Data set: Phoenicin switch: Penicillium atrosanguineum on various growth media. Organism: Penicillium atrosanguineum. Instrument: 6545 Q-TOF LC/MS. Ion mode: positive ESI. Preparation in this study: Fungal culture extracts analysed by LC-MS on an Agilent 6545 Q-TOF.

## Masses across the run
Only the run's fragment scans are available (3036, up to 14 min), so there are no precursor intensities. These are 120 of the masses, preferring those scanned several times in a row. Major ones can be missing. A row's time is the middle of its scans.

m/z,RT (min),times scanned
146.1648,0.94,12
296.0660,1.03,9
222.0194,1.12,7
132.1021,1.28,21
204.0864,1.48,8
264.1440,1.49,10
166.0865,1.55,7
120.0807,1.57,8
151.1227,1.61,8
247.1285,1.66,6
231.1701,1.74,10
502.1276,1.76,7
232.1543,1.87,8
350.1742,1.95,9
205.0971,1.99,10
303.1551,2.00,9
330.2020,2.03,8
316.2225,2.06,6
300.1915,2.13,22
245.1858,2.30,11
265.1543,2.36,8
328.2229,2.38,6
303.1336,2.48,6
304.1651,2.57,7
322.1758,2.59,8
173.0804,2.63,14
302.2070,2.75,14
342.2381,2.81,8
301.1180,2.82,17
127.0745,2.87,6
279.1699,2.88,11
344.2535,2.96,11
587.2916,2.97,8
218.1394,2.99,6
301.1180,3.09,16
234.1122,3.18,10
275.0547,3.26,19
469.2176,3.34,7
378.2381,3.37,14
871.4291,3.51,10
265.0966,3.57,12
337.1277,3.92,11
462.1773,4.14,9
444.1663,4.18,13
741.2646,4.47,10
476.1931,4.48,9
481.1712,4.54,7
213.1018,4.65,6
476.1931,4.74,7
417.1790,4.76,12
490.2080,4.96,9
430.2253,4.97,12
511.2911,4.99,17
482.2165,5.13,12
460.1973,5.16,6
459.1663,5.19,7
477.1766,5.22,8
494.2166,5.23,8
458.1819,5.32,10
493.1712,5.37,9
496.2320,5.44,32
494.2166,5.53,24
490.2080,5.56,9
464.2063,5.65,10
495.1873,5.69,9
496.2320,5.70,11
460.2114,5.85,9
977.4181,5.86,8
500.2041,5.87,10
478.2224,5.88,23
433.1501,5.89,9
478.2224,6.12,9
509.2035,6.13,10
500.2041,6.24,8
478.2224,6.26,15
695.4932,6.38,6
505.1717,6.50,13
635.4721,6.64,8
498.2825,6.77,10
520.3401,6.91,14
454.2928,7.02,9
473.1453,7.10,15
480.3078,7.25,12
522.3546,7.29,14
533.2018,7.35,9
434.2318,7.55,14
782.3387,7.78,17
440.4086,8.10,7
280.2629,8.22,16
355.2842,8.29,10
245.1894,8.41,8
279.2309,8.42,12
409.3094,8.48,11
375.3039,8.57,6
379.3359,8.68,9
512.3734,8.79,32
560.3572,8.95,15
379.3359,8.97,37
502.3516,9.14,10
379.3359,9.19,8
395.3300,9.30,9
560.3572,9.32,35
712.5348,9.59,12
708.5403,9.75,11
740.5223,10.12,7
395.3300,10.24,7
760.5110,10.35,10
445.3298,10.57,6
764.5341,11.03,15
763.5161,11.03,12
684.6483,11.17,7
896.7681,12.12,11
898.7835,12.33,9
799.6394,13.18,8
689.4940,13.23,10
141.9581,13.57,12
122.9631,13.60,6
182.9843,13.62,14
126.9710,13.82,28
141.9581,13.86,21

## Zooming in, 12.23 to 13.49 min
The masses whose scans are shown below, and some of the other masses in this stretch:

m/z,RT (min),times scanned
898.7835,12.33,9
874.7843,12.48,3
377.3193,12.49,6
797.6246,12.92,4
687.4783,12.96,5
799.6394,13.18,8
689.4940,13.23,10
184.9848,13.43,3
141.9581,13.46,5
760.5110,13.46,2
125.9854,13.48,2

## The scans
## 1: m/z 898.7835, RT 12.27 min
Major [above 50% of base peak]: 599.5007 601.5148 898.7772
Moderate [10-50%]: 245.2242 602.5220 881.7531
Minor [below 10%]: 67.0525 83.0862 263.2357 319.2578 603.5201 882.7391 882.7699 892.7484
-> Fragment formulas: 599.5007 C39H67O4+, 263.2357 C18H31O+. [M+NH4]+ of TG 54:5, C57H100O6 (rule-based lipid annotation).

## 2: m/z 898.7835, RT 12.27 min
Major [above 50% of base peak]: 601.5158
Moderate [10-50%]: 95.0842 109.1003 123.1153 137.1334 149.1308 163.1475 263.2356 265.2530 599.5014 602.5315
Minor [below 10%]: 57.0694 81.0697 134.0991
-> Peaks explained: 601.5158 C39H69O4+, 599.5014 C39H67O4+. triacylglycerol; TG 54:5; C57H100O6; [M+NH4]+.

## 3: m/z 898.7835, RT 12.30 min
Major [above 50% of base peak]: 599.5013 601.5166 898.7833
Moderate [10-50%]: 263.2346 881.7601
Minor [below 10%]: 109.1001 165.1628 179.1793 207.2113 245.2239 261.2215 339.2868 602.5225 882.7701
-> [M+NH4]+ of TG 54:5, C57H100O6 (rule-based lipid annotation).

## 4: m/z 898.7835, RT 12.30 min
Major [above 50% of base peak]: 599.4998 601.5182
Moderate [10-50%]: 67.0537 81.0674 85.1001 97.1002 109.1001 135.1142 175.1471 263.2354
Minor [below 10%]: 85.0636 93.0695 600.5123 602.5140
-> Fragments: 601.5182 C39H69O4+, 67.0537 C5H7+. Level 3: TG 54:5 | C57H100O6 | [M+NH4]+.

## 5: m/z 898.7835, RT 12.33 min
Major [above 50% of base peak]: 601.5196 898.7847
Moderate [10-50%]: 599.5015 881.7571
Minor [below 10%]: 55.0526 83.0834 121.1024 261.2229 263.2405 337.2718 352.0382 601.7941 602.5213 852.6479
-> Assigned product ions: 881.7571 C57H101O6+, 601.5196 C39H69O4+, 599.5015 C39H67O4+. [M+NH4]+ of TG 54:5, C57H100O6 (rule-based lipid annotation). Only the total of carbons and double bonds is known.

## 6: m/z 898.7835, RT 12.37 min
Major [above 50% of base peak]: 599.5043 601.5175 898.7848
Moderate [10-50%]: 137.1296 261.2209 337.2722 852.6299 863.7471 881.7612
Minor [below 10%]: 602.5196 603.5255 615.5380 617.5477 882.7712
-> Peaks explained: 881.7612 C57H101O6+, 863.7471 C57H99O5+, 601.5175 C39H69O4+, 599.5043 C39H67O4+, 337.2722 C21H37O3+, 261.2209 C18H29O+. [M+NH4]+ of TG 54:5, C57H100O6 (rule-based lipid annotation). Only the total of carbons and double bonds is known.

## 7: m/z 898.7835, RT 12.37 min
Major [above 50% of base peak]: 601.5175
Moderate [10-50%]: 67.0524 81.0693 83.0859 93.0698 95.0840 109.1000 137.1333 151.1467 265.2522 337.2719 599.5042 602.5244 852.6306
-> Assigned ions: 601.5175 C39H69O4+, 599.5042 C39H67O4+, 265.2522 C18H33O+, 83.0859 C6H11+. Level 3: TG 54:5 | C57H100O6 | [M+NH4]+.

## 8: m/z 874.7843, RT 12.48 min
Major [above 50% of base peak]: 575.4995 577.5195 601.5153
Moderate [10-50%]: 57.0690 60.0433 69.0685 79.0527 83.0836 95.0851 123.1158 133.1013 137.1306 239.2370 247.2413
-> Assigned ions: 577.5195 C37H69O4+, 239.2370 C16H31O+, 133.1013 C10H13+, 95.0851 C7H11+. Composition C55H104NO6+; not identified further.

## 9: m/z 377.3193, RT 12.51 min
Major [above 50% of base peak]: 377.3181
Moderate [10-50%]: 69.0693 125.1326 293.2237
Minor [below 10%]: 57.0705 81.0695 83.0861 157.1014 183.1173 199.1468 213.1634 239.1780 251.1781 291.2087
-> Fragments: 125.1326 C9H17+, 69.0693 C5H9+. Composition C28H41+; not identified further. Confidence 0.95. Likely class: Steroids and steroid derivatives.
Possible structures for C28H44O2 [M+H-2H2O]+ (probability): CC(C)C(C)C=CC(C)C1CC=C2C3=C(CCC21C)C1(C)CCC(O)CC1(O)CC3 (in silico) (0.06); 5,6-Epoxyergosterol, CC(C)C(C)C=CC(C)C1CCC2C3=CC4OC45CC(O)CCC5(C)C3CCC21C (0.05); CC1=C(C=CC2=CCCC3(C)C2CCC3C(C)C=CC(C)C(C)C)CC(O)CC1O (0.05); none of these (0.84)

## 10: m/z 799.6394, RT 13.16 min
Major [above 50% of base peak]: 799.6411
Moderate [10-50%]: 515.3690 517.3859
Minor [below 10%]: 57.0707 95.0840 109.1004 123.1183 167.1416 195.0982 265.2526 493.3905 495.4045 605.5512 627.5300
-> Assigned product ions: 627.5300 C39H72NaO4+, 605.5512 C39H73O4+, 515.3690 C30H52NaO5+, 195.0982 C9H16NaO3+. Best ion formula, uncertain: C48H88NaO7+.

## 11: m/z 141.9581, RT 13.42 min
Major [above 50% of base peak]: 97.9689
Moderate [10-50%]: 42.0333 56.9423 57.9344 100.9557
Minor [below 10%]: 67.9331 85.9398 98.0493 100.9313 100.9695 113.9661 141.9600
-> Likely inorganic or metal-containing ion. Confidence 0.80.

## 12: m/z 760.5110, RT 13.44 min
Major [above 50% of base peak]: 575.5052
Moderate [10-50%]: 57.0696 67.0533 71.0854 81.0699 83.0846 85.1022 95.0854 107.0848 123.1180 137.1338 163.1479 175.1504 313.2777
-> Fragment formulas: 575.5052 C37H67O4+, 95.0854 C7H11+, 81.0699 C6H9+. PS 34:2, C40H74NO10P, [M+H]+; phosphatidylserine by its class-specific fragments.

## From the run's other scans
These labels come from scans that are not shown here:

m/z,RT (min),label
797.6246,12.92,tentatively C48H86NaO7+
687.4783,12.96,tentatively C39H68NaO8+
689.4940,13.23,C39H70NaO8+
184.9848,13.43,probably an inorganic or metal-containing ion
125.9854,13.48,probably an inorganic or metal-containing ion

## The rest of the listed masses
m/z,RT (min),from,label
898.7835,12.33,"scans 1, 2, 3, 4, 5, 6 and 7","TG 54:5, C57H100O6 [M+NH4]+"
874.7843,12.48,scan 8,probably C55H104NO6+
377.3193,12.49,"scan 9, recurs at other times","C28H41+ (perhaps background, or a peak's tail)"
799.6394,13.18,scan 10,tentatively C48H88NaO7+
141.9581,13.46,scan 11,probably an inorganic or metal-containing ion
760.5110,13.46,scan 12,"PS 34:2, C40H74NO10P [M+H]+"